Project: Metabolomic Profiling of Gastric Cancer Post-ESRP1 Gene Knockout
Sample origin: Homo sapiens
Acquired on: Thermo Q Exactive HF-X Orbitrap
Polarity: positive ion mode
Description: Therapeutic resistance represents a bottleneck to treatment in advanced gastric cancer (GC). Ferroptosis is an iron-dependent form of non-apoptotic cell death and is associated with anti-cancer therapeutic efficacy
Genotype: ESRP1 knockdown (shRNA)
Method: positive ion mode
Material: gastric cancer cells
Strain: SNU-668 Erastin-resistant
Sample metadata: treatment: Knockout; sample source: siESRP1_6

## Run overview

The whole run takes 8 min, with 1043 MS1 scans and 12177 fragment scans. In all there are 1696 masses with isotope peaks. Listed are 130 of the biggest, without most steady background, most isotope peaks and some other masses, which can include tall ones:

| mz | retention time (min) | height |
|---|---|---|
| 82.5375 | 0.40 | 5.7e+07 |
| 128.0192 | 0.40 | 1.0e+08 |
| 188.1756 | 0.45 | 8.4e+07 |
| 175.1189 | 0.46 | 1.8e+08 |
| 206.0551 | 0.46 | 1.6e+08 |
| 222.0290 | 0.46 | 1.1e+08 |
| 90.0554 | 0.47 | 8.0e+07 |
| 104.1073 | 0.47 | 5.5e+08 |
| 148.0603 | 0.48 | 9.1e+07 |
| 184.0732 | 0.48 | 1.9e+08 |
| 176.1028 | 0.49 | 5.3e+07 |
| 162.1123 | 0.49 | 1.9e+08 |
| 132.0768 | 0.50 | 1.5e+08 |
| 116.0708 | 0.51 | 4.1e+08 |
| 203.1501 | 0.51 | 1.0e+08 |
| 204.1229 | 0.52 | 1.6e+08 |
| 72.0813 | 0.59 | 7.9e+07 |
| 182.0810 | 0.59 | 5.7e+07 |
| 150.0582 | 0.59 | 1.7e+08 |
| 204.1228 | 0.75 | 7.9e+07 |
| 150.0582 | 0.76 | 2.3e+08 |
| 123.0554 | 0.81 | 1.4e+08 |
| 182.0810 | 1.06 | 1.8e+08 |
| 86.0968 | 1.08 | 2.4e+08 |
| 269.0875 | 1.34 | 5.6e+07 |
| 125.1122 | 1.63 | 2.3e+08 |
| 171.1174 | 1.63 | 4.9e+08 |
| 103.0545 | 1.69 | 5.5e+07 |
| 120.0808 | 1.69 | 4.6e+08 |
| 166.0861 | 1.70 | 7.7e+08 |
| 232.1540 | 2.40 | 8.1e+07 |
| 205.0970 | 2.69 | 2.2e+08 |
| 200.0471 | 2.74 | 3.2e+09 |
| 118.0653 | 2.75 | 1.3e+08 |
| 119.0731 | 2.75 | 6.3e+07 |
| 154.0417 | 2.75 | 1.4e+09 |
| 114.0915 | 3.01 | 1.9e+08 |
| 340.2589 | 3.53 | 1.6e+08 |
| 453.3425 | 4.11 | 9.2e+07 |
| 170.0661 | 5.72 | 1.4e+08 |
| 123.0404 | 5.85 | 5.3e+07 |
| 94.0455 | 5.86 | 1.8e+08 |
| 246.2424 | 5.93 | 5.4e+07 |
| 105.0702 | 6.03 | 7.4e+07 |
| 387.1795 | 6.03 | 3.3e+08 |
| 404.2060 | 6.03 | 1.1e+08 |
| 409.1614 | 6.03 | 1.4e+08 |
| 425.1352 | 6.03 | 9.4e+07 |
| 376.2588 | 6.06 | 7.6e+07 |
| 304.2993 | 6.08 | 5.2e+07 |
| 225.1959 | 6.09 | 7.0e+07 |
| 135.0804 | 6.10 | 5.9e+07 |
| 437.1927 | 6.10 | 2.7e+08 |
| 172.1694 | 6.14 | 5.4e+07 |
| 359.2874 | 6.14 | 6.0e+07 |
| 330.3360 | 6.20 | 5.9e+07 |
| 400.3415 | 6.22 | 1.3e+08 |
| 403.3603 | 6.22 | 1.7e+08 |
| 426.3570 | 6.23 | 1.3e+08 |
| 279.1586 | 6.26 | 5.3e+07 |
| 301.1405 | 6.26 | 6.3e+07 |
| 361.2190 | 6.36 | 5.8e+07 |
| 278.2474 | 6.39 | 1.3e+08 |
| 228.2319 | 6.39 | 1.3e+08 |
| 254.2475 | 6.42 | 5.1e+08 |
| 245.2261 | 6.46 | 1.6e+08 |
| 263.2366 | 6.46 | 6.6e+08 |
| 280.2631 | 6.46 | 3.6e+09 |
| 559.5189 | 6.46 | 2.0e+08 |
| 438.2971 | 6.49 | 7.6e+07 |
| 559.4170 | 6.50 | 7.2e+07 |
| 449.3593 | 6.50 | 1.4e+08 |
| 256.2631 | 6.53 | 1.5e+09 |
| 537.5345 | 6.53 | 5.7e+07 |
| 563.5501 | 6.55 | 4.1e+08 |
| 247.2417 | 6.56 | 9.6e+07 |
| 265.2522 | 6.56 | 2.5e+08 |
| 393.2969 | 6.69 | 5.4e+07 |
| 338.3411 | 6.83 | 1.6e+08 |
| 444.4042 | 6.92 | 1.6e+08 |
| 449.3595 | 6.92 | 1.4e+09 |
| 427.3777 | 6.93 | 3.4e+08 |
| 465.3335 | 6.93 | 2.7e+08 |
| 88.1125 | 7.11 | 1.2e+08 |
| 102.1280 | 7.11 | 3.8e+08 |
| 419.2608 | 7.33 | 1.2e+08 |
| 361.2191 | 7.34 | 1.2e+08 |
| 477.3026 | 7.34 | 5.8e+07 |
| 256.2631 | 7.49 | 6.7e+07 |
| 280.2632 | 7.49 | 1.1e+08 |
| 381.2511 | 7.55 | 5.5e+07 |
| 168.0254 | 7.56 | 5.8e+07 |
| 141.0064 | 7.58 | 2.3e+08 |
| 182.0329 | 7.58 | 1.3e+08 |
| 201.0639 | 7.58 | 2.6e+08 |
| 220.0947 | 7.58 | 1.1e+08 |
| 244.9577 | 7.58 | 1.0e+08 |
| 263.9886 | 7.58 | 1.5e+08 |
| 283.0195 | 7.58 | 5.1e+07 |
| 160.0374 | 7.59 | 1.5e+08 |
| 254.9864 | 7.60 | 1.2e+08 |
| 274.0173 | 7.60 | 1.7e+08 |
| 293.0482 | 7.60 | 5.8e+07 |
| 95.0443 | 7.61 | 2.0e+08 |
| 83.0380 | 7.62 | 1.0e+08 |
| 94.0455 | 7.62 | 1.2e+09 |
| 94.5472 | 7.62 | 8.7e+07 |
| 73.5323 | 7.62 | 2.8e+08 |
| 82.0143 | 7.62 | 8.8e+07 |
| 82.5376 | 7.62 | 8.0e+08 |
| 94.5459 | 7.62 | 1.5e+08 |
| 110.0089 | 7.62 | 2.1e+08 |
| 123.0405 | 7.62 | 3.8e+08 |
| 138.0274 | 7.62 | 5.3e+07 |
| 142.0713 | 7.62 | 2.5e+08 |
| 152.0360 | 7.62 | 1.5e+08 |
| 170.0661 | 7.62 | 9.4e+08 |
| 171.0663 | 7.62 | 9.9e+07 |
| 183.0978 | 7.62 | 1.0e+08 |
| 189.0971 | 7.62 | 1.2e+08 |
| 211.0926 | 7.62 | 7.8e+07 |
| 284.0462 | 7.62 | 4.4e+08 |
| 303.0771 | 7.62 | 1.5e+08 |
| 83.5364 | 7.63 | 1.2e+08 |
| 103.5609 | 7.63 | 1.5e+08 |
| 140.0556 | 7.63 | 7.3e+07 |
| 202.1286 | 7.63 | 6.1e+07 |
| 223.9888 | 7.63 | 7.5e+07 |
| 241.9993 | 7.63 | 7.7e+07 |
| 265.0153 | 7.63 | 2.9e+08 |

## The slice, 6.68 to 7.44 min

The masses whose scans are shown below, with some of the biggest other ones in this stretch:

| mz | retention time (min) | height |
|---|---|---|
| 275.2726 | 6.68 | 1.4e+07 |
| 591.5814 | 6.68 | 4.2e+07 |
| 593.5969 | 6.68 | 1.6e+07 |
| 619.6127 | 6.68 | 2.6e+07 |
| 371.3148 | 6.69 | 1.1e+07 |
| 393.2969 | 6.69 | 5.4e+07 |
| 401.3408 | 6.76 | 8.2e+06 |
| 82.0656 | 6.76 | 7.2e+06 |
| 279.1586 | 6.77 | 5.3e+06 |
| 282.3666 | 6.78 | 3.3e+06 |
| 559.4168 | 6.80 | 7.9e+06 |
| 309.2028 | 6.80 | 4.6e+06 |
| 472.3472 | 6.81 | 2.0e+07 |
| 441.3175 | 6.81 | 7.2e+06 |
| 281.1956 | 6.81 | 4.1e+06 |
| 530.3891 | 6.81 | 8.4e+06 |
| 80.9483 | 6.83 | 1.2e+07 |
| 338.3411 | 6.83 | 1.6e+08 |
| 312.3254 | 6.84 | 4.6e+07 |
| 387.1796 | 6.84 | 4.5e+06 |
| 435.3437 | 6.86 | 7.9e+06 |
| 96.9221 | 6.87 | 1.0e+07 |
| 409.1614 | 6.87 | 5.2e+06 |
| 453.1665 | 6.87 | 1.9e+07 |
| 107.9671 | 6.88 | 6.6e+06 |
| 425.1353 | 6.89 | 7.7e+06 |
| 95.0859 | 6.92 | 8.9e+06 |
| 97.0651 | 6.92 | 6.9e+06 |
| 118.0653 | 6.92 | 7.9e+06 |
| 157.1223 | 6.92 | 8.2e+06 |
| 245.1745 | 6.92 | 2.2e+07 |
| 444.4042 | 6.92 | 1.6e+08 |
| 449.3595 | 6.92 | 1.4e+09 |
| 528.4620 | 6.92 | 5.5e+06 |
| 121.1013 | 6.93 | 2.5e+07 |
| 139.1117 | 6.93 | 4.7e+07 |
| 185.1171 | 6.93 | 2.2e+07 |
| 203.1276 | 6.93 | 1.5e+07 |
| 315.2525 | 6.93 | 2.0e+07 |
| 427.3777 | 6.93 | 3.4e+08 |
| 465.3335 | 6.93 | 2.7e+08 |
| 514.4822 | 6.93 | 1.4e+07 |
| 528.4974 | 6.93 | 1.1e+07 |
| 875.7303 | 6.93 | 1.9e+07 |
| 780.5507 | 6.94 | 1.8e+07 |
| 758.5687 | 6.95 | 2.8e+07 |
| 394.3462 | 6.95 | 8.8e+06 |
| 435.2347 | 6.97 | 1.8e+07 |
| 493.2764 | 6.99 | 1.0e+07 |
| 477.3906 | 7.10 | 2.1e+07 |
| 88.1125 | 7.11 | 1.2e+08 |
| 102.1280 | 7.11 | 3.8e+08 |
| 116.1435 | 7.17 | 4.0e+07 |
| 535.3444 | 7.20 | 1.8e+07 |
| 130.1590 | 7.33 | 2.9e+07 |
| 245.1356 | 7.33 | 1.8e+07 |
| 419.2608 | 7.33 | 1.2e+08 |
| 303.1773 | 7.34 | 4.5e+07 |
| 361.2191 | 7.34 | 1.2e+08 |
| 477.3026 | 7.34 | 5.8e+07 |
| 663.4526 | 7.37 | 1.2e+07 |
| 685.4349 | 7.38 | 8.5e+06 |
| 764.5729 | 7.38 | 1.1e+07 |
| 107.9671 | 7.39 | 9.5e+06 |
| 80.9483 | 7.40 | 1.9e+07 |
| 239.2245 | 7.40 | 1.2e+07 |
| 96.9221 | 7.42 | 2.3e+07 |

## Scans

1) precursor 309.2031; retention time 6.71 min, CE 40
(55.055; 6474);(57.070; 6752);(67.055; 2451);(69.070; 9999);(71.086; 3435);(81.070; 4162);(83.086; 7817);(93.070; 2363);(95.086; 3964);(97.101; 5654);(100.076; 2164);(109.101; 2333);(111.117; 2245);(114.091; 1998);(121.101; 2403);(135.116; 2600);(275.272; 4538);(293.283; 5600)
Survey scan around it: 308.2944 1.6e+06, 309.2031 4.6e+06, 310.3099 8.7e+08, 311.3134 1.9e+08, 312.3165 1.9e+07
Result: Fragments with one fitting formula: 114.091 C6H12NO+, 111.117 C8H15+, 109.101 C8H13+, 100.076 C5H10NO+, 97.101 C7H13+, 95.086 C7H11+, 93.070 C7H9+, 83.086 C6H11+, 81.070 C6H9+, 71.086 C5H11+, 69.070 C5H9+, 67.055 C5H7+, 57.070 C4H9+, 55.055 C4H7+. Formula: undetermined. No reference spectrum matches.

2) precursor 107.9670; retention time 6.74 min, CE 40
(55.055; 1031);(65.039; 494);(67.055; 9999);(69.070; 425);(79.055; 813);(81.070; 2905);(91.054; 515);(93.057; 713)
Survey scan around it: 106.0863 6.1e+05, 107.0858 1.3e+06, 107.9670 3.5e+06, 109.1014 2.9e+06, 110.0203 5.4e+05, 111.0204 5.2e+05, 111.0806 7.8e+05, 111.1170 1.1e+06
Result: Formula: undetermined. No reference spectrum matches.

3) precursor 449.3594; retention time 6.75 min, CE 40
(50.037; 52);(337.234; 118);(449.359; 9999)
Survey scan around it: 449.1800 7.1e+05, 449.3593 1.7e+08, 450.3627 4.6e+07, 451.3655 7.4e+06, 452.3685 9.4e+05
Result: Ion C26H50NaO4+, likely [M+Na]+ of C26H50O4; structure open.
Annotated peaks:
- 337.234 = C18H34NaO4+
- 449.359 = C26H50NaO4+ precursor
Possible structures for C26H50O4 [M+Na]+ (probability):
- bis (2ethylhexyl) sebacate, CCCCC(CC)COC(=O)CCCCCCCCC(=O)OCC(CC)CCCC, p=0.16
- Dioctyl sebacate, CCCCCCCCOC(=O)CCCCCCCCC(=O)OCCCCCCCC, p=0.12
- bis(6-methylheptyl) decanedioate, CC(C)CCCCCOC(=O)CCCCCCCCC(=O)OCCCCCC(C)C, p=0.07
- something else, p=0.65

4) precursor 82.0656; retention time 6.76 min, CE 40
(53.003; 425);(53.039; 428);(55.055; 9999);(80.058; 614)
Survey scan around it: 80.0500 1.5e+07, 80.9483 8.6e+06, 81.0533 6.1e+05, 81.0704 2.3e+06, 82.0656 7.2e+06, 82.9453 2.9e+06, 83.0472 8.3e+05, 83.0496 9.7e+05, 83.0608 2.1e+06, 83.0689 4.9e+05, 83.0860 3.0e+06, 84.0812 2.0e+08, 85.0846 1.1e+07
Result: Best ion formula, uncertain: C5H8N+.
Annotated peaks:
- 53.039 = C4H5+ loss of CH3N
- 55.055 = C4H7+ loss of HCN

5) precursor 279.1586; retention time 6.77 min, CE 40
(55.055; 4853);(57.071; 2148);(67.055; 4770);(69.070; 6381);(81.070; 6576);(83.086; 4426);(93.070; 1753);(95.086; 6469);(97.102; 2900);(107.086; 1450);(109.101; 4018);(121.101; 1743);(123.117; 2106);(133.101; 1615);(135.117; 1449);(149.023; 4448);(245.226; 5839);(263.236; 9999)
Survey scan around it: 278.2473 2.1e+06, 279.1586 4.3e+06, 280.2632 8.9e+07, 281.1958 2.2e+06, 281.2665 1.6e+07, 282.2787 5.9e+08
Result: Ion C16H23O4+, likely [M+H]+ of C16H22O4; structure open.
Annotated peaks:
- 55.055 = C4H7+
- 57.071 = C4H9+
- 67.055 = C5H7+
- 69.070 = C5H9+
- 81.070 = C6H9+
- 83.086 = C6H11+
- 93.070 = C7H9+
- 95.086 = C7H11+
- 97.102 = C7H13+
- 107.086 = C8H11+
- 109.101 = C8H13+
- 121.101 = C9H13+
- 123.117 = C9H15+
- 133.101 = C10H13+
- 135.117 = C10H15+
- 149.023 = C8H5O3+

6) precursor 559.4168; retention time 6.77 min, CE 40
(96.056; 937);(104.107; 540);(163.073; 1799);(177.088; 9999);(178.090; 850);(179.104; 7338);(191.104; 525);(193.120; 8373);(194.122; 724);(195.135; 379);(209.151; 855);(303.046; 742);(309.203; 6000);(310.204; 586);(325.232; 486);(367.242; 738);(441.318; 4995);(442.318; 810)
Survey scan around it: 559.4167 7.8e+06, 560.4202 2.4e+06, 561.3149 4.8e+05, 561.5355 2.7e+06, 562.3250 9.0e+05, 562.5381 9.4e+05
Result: Fragments with one fitting formula: 104.107 C5H14NO+, 96.056 C4H6N3+. Candidate ion formulas, none certain: C27H55N6O6+ 0.10. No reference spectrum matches.

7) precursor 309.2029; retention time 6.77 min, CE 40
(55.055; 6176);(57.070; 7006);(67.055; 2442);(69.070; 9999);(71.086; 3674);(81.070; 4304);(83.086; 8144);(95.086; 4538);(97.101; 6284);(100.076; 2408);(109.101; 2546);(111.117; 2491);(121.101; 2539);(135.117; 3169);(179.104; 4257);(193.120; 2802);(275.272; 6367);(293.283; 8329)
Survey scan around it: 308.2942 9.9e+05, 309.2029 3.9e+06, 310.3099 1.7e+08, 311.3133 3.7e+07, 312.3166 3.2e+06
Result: Fragments with one fitting formula: 111.117 C8H15+, 109.101 C8H13+, 100.076 C5H10NO+, 97.101 C7H13+, 95.086 C7H11+, 83.086 C6H11+, 81.070 C6H9+, 71.086 C5H11+, 69.070 C5H9+, 67.055 C5H7+, 57.070 C4H9+, 55.055 C4H7+. Formula: undetermined. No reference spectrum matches.

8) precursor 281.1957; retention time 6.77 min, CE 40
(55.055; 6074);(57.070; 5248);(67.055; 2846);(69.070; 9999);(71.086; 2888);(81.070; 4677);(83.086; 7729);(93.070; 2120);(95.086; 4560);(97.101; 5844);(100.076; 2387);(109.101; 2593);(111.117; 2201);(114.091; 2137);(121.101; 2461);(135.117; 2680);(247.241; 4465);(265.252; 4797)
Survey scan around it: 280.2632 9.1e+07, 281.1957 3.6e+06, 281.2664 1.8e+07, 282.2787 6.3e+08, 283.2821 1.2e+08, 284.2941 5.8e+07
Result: Fragments with one fitting formula: 114.091 C6H12NO+, 100.076 C5H10NO+, 81.070 C6H9+, 71.086 C5H11+, 69.070 C5H9+, 67.055 C5H7+, 57.070 C4H9+, 55.055 C4H7+. Formula: undetermined. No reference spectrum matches. The spectrum may be mixed.

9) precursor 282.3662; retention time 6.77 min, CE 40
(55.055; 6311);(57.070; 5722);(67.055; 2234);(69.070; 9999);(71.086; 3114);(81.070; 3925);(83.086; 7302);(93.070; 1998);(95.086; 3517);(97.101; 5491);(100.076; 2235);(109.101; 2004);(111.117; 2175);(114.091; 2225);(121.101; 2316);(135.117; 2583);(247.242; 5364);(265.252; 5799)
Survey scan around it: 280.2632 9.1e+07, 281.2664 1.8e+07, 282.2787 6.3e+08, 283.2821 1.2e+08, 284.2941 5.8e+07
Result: Fragments with one fitting formula: 81.070 C6H9+, 71.086 C5H11+, 69.070 C5H9+, 67.055 C5H7+, 57.070 C4H9+, 55.055 C4H7+. Formula: undetermined. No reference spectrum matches. The spectrum may be mixed.

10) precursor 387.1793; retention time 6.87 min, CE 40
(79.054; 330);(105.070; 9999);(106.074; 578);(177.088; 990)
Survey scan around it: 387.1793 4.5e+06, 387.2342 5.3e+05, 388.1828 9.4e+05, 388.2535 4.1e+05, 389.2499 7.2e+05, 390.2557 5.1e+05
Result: [M+H]+ of C22H26O6; best candidate, uncertain: Cc1ccc(C2OC3COC(c4ccc(C)cc4)OC3C(C(O)CO)O2)cc1.
Annotated peaks:
- 105.070 = C8H9+
Possible structures for C22H26O6 [M+H]+ (probability):
- Cc1ccc(C2OC3COC(c4ccc(C)cc4)OC3C(C(O)CO)O2)cc1, p=0.59
- something else, p=0.41

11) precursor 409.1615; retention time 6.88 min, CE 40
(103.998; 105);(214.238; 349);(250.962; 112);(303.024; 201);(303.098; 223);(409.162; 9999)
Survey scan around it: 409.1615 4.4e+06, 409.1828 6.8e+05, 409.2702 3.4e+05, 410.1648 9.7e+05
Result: Best ion formula, uncertain: C22H26NaO6+.

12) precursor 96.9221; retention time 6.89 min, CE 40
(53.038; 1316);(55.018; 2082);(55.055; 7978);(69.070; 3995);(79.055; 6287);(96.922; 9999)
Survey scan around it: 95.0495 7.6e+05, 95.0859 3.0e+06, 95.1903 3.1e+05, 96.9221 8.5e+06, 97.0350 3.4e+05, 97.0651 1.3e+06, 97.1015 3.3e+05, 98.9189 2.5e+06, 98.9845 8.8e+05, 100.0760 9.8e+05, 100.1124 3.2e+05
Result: Formula: undetermined. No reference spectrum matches.

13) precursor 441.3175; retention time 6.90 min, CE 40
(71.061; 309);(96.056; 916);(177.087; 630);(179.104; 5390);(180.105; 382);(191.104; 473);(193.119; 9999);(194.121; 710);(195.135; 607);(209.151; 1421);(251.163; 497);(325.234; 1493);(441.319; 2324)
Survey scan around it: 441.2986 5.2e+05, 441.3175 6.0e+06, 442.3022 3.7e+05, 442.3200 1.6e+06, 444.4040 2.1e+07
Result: Fragments with one fitting formula: 96.056 C4H6N3+. Candidate ion formulas, none certain: C21H41N6O4+ 0.28. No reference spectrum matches.

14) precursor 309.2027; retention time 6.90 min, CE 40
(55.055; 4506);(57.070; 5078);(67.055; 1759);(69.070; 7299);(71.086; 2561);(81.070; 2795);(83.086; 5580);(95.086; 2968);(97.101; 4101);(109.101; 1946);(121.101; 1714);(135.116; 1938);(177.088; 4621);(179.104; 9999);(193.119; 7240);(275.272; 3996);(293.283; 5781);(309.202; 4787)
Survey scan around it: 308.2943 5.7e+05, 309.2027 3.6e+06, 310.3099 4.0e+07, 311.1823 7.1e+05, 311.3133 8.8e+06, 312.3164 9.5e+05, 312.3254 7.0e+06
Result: Fragments with one fitting formula: 109.101 C8H13+, 97.101 C7H13+, 95.086 C7H11+, 83.086 C6H11+, 81.070 C6H9+, 71.086 C5H11+, 69.070 C5H9+, 67.055 C5H7+, 57.070 C4H9+, 55.055 C4H7+. Formula: undetermined. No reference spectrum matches.

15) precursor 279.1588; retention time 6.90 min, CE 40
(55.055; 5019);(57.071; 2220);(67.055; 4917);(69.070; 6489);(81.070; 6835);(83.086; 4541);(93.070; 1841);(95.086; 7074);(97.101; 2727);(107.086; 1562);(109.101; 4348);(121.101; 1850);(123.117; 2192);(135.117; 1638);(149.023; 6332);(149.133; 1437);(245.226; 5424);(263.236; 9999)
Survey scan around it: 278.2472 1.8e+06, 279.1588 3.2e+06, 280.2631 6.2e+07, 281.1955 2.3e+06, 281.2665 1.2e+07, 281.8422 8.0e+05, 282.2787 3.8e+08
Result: Ion C16H23O4+, likely [M+H]+ of C16H22O4; structure open.
Annotated peaks:
- 55.055 = C4H7+
- 57.071 = C4H9+
- 67.055 = C5H7+
- 69.070 = C5H9+
- 81.070 = C6H9+
- 83.086 = C6H11+
- 93.070 = C7H9+
- 95.086 = C7H11+
- 97.101 = C7H13+
- 107.086 = C8H11+
- 109.101 = C8H13+
- 121.101 = C9H13+
- 123.117 = C9H15+
- 135.117 = C10H15+
- 149.023 = C8H5O3+
- 149.133 = C11H17+

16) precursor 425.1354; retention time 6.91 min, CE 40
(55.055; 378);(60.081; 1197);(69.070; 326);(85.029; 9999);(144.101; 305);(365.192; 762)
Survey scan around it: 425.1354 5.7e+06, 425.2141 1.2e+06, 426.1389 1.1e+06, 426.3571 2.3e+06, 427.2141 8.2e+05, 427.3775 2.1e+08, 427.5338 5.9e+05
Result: [M+K]+ of C22H26O6; best candidate, uncertain: Cc1ccc(C2OC3COC(c4ccc(C)cc4)OC3C(C(O)CO)O2)cc1. Another ion of the same compound would help confirm this.
Annotated peaks:
- 85.029 = C4H5O2+

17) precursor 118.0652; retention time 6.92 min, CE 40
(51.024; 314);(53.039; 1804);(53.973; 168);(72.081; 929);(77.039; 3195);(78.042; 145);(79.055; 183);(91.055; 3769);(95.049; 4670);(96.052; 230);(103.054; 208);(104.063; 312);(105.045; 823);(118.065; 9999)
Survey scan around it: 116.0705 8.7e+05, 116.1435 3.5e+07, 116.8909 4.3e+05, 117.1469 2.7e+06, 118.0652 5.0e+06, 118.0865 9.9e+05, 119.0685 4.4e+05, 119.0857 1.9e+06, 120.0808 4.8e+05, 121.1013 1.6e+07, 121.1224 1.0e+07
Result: Best ion formula, uncertain: C8H8N+. Possibly formed in the source.
Annotated peaks:
- 51.024 = C4H3+ loss of C4H5N
- 53.039 = C4H5+ loss of C4H3N
- 77.039 = C6H5+ loss of C2H3N
- 91.055 = C7H7+ loss of HCN
- 118.065 = C8H8N+ precursor

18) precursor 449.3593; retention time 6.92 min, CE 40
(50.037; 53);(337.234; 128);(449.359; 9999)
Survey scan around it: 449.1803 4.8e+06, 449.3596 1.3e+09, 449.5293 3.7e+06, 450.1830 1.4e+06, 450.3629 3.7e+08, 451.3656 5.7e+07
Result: Ion C26H50NaO4+, likely [M+Na]+ of C26H50O4; structure open.

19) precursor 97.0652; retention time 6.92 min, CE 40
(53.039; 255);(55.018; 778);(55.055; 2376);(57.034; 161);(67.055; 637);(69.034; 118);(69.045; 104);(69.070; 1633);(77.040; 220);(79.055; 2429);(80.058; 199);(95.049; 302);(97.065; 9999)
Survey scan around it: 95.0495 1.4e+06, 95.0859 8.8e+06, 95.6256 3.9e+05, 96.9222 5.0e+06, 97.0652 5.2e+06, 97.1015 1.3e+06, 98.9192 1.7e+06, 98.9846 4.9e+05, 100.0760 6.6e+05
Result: Neutral losses: H2O to 79.055, CO to 69.070, C2H2O to 55.055, C3H6 to 55.018. Fragments with one fitting formula: 95.049 C6H7O+, 79.055 C6H7+, 69.070 C5H9+, 67.055 C5H7+, 57.034 C3H5O+, 55.055 C4H7+, 55.018 C3H3O+, 53.039 C4H5+. Formula: undetermined. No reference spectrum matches. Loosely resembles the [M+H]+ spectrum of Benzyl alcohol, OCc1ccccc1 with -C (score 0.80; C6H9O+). The spectrum may be mixed.

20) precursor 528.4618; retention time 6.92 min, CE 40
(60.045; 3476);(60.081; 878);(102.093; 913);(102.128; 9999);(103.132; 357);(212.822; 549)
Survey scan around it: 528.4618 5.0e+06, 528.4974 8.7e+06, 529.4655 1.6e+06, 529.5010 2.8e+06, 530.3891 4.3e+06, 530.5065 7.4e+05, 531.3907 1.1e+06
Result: Fragments with one fitting formula: 102.128 C6H16N+, 60.081 C3H10N+, 60.045 C2H6NO+. Candidate ion formulas, none certain: C31H62NO5+ 0.93. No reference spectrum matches. The spectrum may be mixed.

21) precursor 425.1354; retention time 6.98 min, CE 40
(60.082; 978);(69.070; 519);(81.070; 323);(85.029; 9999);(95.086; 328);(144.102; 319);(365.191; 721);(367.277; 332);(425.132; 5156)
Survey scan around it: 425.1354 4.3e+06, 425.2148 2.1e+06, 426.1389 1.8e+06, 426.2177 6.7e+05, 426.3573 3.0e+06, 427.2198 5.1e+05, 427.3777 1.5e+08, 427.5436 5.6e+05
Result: Candidate ion formulas, none certain: C25H22NaO5+ 0.51. Top candidate: [M+Na]+ of C25H22O5. Assuming C25H22NaO5+: fragment formulas: 85.029 C4H5O2+, 69.070 C5H9+. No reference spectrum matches.

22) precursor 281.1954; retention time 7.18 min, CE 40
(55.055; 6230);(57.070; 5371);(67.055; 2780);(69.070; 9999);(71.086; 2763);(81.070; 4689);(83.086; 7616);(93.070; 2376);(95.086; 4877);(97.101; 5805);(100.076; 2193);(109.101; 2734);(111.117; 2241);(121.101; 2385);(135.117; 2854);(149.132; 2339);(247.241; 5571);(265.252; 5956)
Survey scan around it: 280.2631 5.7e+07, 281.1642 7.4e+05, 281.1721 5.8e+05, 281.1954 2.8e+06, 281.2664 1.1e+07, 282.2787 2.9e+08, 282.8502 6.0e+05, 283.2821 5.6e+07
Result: Best ion formula, uncertain: C13H29O6+. The spectrum may be mixed.
Annotated peaks:
- 55.055 = C4H7+
- 57.070 = C4H9+
- 67.055 = C5H7+
- 69.070 = C5H9+
- 71.086 = C5H11+
- 81.070 = C6H9+
- 83.086 = C6H11+
- 93.070 = C7H9+
- 95.086 = C7H11+
- 97.101 = C7H13+
- 109.101 = C8H13+
- 111.117 = C8H15+
- 121.101 = C9H13+
- 135.117 = C10H15+
- 149.132 = C11H17+

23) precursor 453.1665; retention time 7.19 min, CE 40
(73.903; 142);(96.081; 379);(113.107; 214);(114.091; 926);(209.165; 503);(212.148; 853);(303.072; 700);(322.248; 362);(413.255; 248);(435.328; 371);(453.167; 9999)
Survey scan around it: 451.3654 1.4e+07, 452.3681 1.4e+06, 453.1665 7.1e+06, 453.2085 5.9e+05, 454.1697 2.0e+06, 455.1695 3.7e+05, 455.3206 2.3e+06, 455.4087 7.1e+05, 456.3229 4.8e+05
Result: Best ion formula, uncertain: C24H30KO6+. Another ion of the same compound would help confirm this.

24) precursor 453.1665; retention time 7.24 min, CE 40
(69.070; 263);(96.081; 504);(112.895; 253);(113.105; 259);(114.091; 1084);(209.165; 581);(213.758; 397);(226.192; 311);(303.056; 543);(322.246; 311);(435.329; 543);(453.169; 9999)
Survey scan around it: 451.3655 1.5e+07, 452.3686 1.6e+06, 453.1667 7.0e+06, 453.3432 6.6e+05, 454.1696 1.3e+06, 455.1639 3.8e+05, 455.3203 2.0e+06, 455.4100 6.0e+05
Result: Best ion formula, uncertain: C24H30KO6+. Another ion of the same compound would help confirm this.

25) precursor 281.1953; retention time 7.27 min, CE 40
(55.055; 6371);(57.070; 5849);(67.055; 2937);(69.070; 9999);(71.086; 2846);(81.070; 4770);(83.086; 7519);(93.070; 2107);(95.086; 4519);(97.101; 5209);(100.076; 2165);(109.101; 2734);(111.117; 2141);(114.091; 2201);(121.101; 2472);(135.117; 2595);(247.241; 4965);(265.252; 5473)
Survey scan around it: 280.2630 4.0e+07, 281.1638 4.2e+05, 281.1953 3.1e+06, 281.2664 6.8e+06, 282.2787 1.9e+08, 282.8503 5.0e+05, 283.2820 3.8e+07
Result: Best ion formula, uncertain: C13H29O6+. The spectrum may be mixed.
Annotated peaks:
- 55.055 = C4H7+
- 57.070 = C4H9+
- 67.055 = C5H7+
- 69.070 = C5H9+
- 71.086 = C5H11+
- 81.070 = C6H9+
- 83.086 = C6H11+
- 93.070 = C7H9+
- 95.086 = C7H11+
- 97.101 = C7H13+
- 109.101 = C8H13+
- 111.117 = C8H15+
- 121.101 = C9H13+
- 135.117 = C10H15+

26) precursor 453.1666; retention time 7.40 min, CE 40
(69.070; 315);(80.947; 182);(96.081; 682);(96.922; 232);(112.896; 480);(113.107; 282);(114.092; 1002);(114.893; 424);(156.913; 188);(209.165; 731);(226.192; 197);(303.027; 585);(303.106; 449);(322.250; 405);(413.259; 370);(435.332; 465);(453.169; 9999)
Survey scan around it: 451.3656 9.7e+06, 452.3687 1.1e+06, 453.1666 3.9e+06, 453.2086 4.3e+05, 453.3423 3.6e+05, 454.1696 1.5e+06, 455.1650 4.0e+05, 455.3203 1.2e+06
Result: Ion formula C24H30KO6+; adduct and structure open. Another ion of the same compound would help confirm this.

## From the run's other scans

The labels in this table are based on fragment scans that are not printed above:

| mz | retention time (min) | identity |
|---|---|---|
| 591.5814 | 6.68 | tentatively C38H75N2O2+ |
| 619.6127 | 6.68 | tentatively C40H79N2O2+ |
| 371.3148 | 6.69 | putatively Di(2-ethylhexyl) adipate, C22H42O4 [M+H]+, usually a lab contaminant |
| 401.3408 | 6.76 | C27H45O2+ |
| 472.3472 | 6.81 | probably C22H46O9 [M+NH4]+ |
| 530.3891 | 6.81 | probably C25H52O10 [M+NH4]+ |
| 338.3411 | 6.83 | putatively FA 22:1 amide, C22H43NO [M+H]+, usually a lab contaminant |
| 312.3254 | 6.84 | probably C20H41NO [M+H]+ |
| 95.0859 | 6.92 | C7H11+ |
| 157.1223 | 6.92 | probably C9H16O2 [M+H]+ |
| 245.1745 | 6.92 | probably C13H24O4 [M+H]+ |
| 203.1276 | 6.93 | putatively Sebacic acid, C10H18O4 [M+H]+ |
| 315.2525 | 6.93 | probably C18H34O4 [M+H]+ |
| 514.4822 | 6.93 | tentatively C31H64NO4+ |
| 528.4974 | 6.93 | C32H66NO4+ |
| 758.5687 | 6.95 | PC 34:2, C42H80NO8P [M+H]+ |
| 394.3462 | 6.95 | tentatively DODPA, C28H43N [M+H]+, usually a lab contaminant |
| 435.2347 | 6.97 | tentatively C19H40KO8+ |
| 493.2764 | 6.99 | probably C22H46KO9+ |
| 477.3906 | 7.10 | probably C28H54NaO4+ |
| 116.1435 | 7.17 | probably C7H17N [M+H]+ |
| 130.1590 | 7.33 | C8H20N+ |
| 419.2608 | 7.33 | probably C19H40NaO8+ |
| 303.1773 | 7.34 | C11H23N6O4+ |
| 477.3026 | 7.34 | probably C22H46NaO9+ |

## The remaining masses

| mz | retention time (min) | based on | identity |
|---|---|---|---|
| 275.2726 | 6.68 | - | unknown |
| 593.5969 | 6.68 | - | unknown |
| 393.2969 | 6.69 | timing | probably [M+Na]+ of the molecule that gives 371.3148 (putatively Di(2-ethylhexyl) adipate), usually a lab contaminant |
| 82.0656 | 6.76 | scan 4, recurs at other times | tentatively C5H8N+ (perhaps background, or a peak's tail) |
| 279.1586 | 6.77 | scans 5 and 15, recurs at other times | probably C16H22O4 [M+H]+ (perhaps background, or a peak's tail) |
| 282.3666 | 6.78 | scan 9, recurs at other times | unknown (perhaps background, or a peak's tail) |
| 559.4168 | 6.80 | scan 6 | unknown |
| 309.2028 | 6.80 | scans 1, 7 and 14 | unknown |
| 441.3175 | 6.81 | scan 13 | unknown |
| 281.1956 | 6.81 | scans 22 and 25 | tentatively C13H29O6+ (the spectrum may be mixed) |
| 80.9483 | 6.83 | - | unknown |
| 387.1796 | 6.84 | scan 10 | tentatively Cc1ccc(C2OC3COC(c4ccc(C)cc4)OC3C(C(O)CO)O2)cc1, C22H26O6 [M+H]+ |
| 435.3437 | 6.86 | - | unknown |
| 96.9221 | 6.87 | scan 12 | unknown |
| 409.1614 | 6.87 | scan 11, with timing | probably [M+Na]+ of the molecule that gives 425.1353 (C22H26O6) |
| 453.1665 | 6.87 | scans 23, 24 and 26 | tentatively C24H30KO6+ |
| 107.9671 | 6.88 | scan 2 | unknown |
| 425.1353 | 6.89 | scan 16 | tentatively Cc1ccc(C2OC3COC(c4ccc(C)cc4)OC3C(C(O)CO)O2)cc1, C22H26O6 [M+K]+ |
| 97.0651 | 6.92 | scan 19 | unknown |
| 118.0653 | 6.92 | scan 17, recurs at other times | tentatively C8H8N+ (perhaps background, or a peak's tail) |
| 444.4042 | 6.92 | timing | probably [M+NH4]+ of the molecule that gives 449.3595 (C26H50O4) |
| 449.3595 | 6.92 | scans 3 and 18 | probably C26H50O4 [M+Na]+ |
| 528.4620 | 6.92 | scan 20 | unknown |
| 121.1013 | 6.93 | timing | probably [M+H-2H2O]+ of the molecule that gives 157.1223 (C9H16O2) |
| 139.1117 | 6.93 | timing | probably [M+H-H2O]+ of the molecule that gives 157.1223 (C9H16O2) |
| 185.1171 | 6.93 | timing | probably [M+H-H2O]+ of the molecule that gives 203.1276 (putatively Sebacic acid) |
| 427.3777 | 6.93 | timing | probably [M+H]+ of the molecule that gives 449.3595 (C26H50O4) |
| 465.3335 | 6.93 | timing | probably [M+K]+ of the molecule that gives 449.3595 (C26H50O4) |
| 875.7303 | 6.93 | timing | probably [2M+Na]+ of the molecule that gives 449.3595 (C26H50O4) |
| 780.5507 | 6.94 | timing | probably [M+Na]+ of the molecule that gives 758.5687 (PC 34:2) |
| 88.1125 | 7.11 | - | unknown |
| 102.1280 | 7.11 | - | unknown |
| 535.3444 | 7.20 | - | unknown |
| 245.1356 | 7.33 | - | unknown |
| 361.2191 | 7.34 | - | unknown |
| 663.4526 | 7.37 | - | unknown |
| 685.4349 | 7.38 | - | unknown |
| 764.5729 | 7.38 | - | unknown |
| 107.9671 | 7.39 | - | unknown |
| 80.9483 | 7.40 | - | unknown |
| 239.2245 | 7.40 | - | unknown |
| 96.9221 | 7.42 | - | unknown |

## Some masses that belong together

- At 6.69 min, 2 masses probably come from one molecule, putatively Di(2-ethylhexyl) adipate (C22H42O4), usually a lab contaminant: 371.3148 [M+H]+ and 393.2969 [M+Na]+.
- At 6.89 min, 2 masses probably come from one molecule, tentatively Cc1ccc(C2OC3COC(c4ccc(C)cc4)OC3C(C(O)CO)O2)cc1 (C22H26O6): 425.1353 [M+K]+ and 409.1614 [M+Na]+.
- At 6.92 min, 5 masses probably come from one molecule, C26H50O4: 449.3595 [M+Na]+, 427.3777 [M+H]+, 444.4042 [M+NH4]+, 465.3335 [M+K]+ and 875.7303 [2M+Na]+.
- At 6.92 min, 3 masses probably come from one molecule, C9H16O2: 157.1223 [M+H]+, 139.1117 [M+H-H2O]+ and 121.1013 [M+H-2H2O]+.
- At 6.93 min, 2 masses probably come from one molecule, putatively Sebacic acid (C10H18O4): 203.1276 [M+H]+ and 185.1171 [M+H-H2O]+.
- At 6.95 min, 2 masses probably come from one molecule, PC 34:2 (C42H80NO8P): 758.5687 [M+H]+ and 780.5507 [M+Na]+.